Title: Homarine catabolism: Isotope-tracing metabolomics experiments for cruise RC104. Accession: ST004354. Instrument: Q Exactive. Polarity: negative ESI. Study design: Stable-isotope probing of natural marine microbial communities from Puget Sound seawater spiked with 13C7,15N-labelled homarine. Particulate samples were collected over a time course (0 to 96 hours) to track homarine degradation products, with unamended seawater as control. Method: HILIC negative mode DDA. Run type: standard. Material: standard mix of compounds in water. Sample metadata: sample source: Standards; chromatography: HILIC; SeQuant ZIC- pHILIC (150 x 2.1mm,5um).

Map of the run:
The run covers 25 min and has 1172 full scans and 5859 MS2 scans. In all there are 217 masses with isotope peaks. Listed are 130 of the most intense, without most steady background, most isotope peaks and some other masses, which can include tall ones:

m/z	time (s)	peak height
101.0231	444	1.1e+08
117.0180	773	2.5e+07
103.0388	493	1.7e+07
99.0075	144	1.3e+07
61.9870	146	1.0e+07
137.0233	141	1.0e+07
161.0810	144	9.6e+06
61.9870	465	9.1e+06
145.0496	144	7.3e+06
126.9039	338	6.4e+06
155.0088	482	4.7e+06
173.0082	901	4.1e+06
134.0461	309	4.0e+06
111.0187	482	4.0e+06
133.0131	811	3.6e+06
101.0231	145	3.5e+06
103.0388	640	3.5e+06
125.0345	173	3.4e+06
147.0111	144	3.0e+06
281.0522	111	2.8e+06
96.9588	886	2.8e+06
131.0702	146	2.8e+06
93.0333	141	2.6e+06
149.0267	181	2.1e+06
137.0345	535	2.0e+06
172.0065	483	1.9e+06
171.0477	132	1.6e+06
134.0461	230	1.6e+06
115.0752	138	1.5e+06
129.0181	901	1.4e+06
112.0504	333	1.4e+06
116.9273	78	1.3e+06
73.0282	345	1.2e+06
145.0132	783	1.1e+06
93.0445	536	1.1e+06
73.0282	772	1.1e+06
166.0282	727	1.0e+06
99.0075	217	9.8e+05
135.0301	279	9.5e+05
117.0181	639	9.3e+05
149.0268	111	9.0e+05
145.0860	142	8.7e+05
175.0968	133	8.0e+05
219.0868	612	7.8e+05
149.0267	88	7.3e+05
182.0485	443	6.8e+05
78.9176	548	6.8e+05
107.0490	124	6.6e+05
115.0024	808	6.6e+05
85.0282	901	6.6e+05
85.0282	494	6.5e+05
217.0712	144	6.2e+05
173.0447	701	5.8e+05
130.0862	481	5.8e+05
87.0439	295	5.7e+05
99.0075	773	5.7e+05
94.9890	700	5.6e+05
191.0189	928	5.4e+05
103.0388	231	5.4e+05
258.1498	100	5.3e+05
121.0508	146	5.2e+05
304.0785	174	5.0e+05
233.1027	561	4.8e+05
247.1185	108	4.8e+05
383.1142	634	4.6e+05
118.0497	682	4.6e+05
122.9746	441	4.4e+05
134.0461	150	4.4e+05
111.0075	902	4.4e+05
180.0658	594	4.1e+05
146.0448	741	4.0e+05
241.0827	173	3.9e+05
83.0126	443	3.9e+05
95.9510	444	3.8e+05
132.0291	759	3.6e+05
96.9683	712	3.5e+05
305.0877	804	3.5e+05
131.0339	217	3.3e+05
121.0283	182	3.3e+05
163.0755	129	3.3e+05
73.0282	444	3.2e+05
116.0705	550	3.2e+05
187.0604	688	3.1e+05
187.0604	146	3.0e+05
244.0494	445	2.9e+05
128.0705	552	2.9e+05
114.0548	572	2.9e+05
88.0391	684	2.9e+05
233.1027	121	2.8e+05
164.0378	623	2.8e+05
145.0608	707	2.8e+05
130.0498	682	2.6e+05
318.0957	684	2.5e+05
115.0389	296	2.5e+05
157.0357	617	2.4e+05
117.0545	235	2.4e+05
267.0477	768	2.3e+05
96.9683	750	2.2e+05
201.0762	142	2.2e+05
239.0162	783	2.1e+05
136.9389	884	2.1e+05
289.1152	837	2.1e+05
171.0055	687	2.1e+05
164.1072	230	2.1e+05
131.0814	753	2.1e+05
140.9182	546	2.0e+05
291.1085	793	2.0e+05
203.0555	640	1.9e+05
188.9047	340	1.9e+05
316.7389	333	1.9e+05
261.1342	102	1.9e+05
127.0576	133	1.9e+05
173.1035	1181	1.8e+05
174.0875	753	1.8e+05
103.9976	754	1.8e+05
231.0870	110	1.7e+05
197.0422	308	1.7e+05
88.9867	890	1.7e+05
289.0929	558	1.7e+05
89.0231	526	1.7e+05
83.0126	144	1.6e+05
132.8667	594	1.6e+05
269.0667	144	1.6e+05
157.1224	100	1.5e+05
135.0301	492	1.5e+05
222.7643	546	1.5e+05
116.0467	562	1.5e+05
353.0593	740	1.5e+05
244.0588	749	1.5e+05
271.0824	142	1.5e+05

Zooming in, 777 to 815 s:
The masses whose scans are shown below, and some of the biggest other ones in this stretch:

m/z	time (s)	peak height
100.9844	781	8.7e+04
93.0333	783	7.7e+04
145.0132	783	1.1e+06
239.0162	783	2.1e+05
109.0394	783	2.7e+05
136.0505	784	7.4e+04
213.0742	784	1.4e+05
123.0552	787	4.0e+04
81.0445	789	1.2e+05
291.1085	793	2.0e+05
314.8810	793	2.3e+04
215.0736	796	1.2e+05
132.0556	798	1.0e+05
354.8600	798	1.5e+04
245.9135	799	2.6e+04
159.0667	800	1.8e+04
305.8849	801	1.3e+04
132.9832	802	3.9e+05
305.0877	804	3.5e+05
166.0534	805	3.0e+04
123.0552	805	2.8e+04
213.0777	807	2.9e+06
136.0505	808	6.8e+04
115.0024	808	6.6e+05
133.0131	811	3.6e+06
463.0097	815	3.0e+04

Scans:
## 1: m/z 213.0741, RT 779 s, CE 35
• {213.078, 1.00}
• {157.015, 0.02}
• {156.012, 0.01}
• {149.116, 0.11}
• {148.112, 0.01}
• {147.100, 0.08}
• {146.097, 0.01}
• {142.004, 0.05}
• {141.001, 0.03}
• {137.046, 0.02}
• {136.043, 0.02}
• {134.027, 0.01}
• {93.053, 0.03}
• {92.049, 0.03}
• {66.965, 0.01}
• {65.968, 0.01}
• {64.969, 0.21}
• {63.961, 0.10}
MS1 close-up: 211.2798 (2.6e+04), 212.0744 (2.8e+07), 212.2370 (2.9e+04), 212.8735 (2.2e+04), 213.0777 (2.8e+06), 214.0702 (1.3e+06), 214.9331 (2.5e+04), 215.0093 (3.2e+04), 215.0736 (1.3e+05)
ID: Fragments with one fitting formula: 92.049 C6H6N-. Formula: undetermined. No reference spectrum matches. The spectrum may be mixed.

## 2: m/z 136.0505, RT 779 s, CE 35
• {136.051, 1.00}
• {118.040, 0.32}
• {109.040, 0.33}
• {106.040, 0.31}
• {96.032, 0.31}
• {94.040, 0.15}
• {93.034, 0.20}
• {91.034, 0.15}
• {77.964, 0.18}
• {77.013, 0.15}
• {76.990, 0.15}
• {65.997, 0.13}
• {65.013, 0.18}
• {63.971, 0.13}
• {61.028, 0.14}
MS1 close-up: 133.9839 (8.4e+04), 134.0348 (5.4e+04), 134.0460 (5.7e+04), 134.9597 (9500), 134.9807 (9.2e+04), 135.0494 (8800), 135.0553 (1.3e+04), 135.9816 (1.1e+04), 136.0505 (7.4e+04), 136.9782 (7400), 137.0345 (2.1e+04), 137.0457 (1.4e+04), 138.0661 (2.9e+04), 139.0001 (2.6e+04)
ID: Best ion formula, uncertain: C6H6N3O-. A better scan would help confirm this. (p = 0.70).
Fragment ions: 136.051 precursor; 118.040 C6H4N3-; 109.040 C5H5N2O-; 106.040 C5H4N3-; 96.032 C4H4N2O-•; 94.040 C4H4N3-; 77.013 C4HN2-; 65.997 C3NO-; 65.013 C3HN2-

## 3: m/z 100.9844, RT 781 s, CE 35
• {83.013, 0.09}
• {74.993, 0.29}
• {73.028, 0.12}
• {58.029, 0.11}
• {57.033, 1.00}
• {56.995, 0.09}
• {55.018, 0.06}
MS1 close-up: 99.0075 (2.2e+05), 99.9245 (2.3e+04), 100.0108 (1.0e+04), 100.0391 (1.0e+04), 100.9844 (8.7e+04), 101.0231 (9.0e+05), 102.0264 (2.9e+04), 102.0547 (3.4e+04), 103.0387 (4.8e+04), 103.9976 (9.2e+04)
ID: Formula: undetermined. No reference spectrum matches. The spectrum may be mixed.

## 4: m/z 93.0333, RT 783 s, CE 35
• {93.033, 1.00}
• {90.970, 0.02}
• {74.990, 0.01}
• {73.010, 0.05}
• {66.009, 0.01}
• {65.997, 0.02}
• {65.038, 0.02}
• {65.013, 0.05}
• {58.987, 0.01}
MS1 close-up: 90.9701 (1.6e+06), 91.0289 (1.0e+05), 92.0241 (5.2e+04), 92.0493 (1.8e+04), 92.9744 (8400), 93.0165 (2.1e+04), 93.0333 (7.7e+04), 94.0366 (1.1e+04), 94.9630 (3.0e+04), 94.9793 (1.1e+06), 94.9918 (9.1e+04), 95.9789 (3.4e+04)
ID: Mass differences fit CO to 65.038. Fragments with one fitting formula: 65.038 C5H5-. Formula: undetermined. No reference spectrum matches.

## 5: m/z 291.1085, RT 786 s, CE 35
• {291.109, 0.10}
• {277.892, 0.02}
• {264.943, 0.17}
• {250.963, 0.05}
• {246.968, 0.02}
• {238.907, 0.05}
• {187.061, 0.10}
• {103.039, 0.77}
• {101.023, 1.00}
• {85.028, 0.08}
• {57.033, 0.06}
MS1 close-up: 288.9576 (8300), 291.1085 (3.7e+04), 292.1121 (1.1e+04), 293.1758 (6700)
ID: Best ion formula, uncertain: C12H19O8-. (p = 0.51).
Fragment ions: 291.109 precursor; 187.061 C8H11O5-; 103.039 C4H7O3-; 101.023 C4H5O3-; 85.028 C4H5O2-; 57.033 C3H5O-

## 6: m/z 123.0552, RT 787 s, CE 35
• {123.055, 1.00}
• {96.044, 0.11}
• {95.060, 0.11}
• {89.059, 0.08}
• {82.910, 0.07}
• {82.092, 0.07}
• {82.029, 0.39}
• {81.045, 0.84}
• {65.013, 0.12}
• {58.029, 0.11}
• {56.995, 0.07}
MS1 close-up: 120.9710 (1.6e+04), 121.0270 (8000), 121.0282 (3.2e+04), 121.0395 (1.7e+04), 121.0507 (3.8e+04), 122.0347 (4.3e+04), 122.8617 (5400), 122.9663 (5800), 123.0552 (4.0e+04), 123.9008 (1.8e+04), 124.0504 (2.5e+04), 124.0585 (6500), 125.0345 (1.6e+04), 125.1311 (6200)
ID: Mass differences fit HCN to 96.044, CO to 95.060, C2H2O to 81.045. Fragments with one fitting formula: 95.060 C5H7N2-, 82.029 C4H4NO-, 81.045 C4H5N2-. Formula: undetermined. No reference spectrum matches.

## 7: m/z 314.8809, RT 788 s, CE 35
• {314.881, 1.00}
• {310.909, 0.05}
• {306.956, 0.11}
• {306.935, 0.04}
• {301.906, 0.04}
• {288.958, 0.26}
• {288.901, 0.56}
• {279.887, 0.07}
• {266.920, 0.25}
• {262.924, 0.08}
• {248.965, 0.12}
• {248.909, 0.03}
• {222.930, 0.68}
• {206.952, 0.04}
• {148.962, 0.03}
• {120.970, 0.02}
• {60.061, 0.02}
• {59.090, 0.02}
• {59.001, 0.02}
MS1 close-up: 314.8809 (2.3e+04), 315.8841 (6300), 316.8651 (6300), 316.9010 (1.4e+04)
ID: Likely inorganic or metal-containing ion. (p = 0.80)

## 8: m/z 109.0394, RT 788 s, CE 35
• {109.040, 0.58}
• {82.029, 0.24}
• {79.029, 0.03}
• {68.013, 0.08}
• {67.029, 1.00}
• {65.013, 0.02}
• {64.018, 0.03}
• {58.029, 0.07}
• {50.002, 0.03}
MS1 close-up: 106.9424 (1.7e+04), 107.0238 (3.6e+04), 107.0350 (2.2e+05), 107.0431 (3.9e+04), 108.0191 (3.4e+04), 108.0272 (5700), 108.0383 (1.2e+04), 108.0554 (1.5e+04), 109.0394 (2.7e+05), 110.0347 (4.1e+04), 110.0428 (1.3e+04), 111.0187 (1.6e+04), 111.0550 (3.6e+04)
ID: Mass differences fit HCN to 82.029, C2H2O to 67.029. Fragments with one fitting formula: 82.029 C4H4NO-, 68.013 C3H2NO-, 67.029 C3H3N2-. Formula: undetermined. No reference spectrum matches.

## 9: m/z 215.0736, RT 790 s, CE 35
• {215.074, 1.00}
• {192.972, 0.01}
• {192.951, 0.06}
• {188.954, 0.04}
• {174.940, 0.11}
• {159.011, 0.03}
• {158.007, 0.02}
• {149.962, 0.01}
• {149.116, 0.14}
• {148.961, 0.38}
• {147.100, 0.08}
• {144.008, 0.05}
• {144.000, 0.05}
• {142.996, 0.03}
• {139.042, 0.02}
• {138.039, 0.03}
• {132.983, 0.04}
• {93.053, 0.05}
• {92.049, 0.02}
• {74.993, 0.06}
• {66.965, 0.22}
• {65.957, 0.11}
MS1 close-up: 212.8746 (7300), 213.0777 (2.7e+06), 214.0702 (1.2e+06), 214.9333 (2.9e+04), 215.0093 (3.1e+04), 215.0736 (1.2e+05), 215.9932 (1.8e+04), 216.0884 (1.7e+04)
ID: Formula: undetermined. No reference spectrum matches.

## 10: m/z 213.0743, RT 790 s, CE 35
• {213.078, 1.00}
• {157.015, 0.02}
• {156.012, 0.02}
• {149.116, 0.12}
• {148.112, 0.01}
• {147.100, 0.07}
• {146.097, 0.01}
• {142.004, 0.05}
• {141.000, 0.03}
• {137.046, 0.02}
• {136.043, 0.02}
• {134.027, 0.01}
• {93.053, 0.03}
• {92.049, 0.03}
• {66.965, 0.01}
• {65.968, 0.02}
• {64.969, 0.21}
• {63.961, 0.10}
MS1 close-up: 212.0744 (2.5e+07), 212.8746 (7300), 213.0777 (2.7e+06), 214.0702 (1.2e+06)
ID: Fragments with one fitting formula: 92.049 C6H6N-. Formula: undetermined. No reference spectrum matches. The spectrum may be mixed.

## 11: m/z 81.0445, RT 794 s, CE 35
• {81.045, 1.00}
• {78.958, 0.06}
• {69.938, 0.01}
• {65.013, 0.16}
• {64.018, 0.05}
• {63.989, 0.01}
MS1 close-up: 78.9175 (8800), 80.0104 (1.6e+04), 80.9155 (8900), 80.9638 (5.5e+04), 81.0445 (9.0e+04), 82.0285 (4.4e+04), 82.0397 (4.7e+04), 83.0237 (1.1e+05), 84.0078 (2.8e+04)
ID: Mass differences fit NH3 to 64.018. Fragments with one fitting formula: 64.018 C4H2N-. Formula: undetermined. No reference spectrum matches.

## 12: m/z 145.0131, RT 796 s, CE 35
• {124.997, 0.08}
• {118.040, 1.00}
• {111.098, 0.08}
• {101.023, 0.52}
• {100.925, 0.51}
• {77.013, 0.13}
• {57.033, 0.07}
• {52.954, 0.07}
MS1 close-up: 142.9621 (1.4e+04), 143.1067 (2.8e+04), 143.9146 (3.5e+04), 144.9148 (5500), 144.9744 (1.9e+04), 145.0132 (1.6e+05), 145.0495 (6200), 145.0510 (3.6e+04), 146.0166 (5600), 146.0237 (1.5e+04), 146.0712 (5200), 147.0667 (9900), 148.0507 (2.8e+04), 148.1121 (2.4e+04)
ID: Best ion formula, uncertain: C5H5O5-. A better scan would help confirm this. Much of the strong signal is not assigned to this ion.

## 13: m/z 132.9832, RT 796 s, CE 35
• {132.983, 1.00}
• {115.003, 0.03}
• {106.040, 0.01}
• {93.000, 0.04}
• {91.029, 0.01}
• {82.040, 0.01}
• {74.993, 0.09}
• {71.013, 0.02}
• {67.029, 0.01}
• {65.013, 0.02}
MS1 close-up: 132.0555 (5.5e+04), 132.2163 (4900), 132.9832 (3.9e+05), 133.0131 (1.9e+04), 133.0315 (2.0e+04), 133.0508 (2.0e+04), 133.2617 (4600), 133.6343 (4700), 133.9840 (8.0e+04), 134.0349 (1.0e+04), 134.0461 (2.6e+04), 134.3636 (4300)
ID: Fragments with one fitting formula: 71.013 C3H3O2-. Formula: undetermined. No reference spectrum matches.

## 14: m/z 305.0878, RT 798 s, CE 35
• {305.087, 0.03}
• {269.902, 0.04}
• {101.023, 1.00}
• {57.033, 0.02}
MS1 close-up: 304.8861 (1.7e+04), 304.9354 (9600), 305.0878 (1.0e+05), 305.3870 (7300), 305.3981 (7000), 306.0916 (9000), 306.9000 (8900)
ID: Fragments with one fitting formula: 101.023 C4H5O3-. Formula candidates: C12H17O9-, score 0.78; C13H13N4O5-, score 0.18. If right, neutral C12H18O9, [M-H]-. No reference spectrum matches.

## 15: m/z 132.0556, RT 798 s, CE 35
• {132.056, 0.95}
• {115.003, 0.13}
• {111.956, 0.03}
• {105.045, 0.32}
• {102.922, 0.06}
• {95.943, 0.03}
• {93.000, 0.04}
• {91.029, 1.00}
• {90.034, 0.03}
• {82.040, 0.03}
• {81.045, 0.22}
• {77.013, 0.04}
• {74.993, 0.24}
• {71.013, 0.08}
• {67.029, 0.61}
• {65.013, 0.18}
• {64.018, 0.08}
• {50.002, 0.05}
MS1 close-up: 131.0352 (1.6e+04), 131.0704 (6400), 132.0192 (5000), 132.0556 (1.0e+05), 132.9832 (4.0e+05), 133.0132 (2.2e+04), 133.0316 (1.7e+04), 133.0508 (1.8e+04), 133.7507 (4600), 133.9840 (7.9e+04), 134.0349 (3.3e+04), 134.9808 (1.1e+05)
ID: Likely formula C7H7N3 ([M-H]-, ion C7H6N3-). A better scan would help confirm this. (p = 0.82).
Fragment ions: 132.056 precursor; 105.045 C6H5N2-; 91.029 C5H3N2-; 67.029 C3H3N2-; 65.013 C3HN2-; 64.018 C4H2N-; 50.002 C3N-
Candidates for C7H7N3 [M-H]-, with the chance of each: 1-(1H-pyrrol-2-yl)imidazole, c1c[nH]c(-n2ccnc2)c1: 0.08; imidazo[1,2-a]pyridin-5-amine, Nc1cccc2nccn12: 0.07; 1-(1H-pyrrol-3-yl)imidazole, c1cn(-c2cc[nH]c2)cn1: 0.06; 1-pyrrol-1-ylimidazole, c1ccn(-n2ccnc2)c1: 0.05; 4-(1H-imidazol-5-yl)but-3-enenitrile, N#CCC=Cc1cnc[nH]1: 0.03; something else: 0.71

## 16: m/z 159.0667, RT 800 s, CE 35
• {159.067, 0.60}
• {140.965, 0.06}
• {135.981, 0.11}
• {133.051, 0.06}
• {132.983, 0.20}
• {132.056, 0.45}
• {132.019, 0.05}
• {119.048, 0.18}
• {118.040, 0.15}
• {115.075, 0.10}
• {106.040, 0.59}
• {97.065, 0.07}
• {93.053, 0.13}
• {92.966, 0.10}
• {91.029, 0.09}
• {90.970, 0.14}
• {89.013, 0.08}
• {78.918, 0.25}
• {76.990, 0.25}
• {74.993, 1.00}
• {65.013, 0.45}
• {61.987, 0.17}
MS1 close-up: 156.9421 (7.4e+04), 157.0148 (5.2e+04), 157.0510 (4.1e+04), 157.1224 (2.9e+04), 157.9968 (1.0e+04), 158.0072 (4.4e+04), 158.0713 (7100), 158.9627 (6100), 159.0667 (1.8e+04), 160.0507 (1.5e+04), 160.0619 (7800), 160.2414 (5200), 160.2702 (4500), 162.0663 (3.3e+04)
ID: Best ion formula, uncertain: C8H7N4-. The call may need more than this one scan.

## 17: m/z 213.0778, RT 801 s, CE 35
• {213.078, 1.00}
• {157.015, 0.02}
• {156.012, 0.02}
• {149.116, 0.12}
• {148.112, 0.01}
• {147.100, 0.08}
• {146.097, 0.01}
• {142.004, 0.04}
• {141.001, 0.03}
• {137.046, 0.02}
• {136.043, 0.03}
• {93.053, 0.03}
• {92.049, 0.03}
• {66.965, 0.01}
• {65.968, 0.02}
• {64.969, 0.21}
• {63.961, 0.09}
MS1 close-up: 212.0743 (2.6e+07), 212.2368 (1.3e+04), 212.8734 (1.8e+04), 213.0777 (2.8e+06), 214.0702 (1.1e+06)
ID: Fragments with one fitting formula: 148.112 C10H14N-, 92.049 C6H6N-. Formula: undetermined. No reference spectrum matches.

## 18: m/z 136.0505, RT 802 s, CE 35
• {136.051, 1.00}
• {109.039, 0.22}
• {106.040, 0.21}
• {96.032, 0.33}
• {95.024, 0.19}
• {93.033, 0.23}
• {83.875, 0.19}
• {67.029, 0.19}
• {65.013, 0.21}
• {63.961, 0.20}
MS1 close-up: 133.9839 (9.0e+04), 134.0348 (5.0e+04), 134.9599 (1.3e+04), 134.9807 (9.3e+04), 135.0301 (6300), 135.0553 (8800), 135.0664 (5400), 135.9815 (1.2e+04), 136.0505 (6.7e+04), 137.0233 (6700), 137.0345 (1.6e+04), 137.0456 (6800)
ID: Likely formula C6H7N3O ([M-H]-, ion C6H6N3O-). (p = 0.80).
Fragment ions: 136.051 precursor; 109.039 C5H5N2O-; 106.040 C5H4N3-; 96.032 C4H4N2O-•; 95.024 C4H3N2O-; 67.029 C3H3N2-; 65.013 C3HN2-

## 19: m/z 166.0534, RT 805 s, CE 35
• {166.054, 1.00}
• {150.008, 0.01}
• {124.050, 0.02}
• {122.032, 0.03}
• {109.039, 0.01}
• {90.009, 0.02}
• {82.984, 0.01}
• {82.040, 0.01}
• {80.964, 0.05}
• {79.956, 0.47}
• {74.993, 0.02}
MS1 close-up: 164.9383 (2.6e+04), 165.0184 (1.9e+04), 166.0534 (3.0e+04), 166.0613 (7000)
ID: Formula candidates: C5H12NO3S-, score 0.47. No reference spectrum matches.

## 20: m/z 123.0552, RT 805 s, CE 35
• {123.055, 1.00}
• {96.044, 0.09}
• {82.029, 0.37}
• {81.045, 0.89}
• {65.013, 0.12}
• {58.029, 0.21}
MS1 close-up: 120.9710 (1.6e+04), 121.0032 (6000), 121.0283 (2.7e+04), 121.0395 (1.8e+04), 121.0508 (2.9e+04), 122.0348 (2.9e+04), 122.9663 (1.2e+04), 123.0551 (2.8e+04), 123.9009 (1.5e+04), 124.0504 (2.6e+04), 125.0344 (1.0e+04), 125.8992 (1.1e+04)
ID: Mass differences fit C2H2O to 81.045. Fragments with one fitting formula: 82.029 C4H4NO-, 81.045 C4H5N2-. Formula: undetermined. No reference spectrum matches.

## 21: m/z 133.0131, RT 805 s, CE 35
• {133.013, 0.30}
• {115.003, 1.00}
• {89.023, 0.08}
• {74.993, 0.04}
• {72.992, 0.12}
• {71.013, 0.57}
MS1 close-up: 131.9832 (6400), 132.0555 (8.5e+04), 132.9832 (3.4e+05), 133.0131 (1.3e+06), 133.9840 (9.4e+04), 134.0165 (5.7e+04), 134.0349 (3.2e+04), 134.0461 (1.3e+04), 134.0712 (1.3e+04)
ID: [M-H]-, C4H6O5, O=C(O)CC(O)C(=O)O, Malic acid [level 2]. Compound class: Organic acids and derivatives / Hydroxy acids and derivatives.
Fragment ions: 133.013 precursor; 115.003 C4H3O4-; 89.023 C3H5O3-; 72.992 C2HO3-; 71.013 C3H3O2-

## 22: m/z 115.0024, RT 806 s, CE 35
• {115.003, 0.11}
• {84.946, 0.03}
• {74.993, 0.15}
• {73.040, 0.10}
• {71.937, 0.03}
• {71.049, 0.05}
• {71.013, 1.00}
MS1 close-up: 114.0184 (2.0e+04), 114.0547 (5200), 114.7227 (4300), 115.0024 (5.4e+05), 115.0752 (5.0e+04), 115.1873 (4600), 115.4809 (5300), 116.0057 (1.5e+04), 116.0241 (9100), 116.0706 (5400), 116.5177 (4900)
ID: Elutes with scan 21, and together they fit one molecule, C4H6O5, as [M-H]- there and [M-H-H2O]- here. Without that clue: Mass differences fit CO2 to 71.013. Fragments with one fitting formula: 71.013 C3H3O2-. Formula: undetermined. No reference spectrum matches.

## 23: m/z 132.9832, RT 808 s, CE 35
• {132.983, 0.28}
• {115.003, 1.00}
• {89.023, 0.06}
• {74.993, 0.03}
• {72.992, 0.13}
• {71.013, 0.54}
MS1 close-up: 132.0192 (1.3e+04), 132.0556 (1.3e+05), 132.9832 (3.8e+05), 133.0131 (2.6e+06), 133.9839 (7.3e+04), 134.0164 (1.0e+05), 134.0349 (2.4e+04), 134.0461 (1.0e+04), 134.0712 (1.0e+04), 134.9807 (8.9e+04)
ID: Fragments with one fitting formula: 72.992 C2HO3-, 71.013 C3H3O2-. Formula: undetermined. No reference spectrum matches. The spectrum may be mixed.

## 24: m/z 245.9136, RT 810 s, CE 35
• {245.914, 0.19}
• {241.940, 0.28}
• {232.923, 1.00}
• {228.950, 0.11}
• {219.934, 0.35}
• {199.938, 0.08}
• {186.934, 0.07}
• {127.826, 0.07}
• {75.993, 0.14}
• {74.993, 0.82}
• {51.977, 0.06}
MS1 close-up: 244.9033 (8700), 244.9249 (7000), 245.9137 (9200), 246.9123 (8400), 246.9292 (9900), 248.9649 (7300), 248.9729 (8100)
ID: Likely inorganic or metal-containing ion. (p = 0.80)

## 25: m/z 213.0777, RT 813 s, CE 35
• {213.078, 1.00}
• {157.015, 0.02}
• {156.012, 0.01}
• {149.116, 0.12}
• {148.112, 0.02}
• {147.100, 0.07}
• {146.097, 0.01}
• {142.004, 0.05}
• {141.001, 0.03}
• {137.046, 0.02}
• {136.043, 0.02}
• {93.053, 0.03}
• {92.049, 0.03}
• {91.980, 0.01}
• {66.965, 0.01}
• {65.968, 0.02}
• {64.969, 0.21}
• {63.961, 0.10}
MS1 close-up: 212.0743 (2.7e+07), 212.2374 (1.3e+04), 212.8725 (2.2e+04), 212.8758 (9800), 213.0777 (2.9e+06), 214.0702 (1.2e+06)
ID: Fragments with one fitting formula: 148.112 C10H14N-, 92.049 C6H6N-. Formula: undetermined. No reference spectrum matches.

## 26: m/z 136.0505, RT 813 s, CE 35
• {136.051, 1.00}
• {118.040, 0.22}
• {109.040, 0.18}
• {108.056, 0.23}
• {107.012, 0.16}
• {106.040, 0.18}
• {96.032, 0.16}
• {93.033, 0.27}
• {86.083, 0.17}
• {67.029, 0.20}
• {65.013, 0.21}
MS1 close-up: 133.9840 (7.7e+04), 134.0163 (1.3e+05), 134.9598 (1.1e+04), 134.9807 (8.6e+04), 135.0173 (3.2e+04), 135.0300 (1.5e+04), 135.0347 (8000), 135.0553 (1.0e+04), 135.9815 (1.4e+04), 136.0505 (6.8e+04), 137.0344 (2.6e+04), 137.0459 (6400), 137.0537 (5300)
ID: Best ion formula, uncertain: C6H6N3O-. A better scan would help confirm this. (p = 0.76).
Fragment ions: 136.051 precursor; 118.040 C6H4N3-; 109.040 C5H5N2O-; 108.056 C5H6N3-; 107.012 C4HN3O-•; 106.040 C5H4N3-; 96.032 C4H4N2O-•; 67.029 C3H3N2-; 65.013 C3HN2-

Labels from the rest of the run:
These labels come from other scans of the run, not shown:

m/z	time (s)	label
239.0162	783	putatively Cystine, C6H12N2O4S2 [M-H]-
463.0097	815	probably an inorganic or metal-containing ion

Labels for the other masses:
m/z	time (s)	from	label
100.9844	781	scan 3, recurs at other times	unassigned (perhaps background, or a peak's tail)
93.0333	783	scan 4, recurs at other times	unassigned (perhaps background, or a peak's tail)
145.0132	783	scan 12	tentatively C5H5O5- (the spectrum may be mixed)
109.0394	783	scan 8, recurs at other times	unassigned (perhaps background, or a peak's tail)
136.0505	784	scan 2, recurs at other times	tentatively C6H6N3O- (perhaps background, or a peak's tail)
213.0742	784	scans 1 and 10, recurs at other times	unassigned (perhaps background, or a peak's tail)
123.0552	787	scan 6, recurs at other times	unassigned (perhaps background, or a peak's tail)
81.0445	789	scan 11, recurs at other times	unassigned (perhaps background, or a peak's tail)
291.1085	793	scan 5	tentatively C12H19O8-
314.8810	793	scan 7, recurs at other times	probably an inorganic or metal-containing ion (perhaps background, or a peak's tail)
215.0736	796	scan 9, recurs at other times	unassigned (perhaps background, or a peak's tail)
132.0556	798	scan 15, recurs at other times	probably C7H7N3 [M-H]- (perhaps background, or a peak's tail)
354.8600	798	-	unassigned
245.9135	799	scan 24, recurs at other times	probably an inorganic or metal-containing ion (perhaps background, or a peak's tail)
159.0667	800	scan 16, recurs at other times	tentatively C8H7N4- (perhaps background, or a peak's tail)
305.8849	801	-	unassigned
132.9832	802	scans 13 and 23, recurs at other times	unassigned (perhaps background, or a peak's tail)
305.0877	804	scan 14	unassigned
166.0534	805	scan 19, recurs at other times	unassigned (perhaps background, or a peak's tail)
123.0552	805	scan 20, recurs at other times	unassigned (perhaps background, or a peak's tail)
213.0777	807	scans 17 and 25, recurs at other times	unassigned (perhaps background, or a peak's tail)
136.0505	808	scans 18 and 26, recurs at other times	probably C6H7N3O [M-H]- (perhaps background, or a peak's tail)
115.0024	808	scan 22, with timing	probably [M-H-H2O]- of the molecule that gives 133.0131 (putatively Malic acid)
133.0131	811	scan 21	putatively Malic acid, C4H6O5 [M-H]-

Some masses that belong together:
- At 811 s, 2 masses probably come from one molecule, putatively Malic acid (C4H6O5): 133.0131 [M-H]- and 115.0024 [M-H-H2O]-.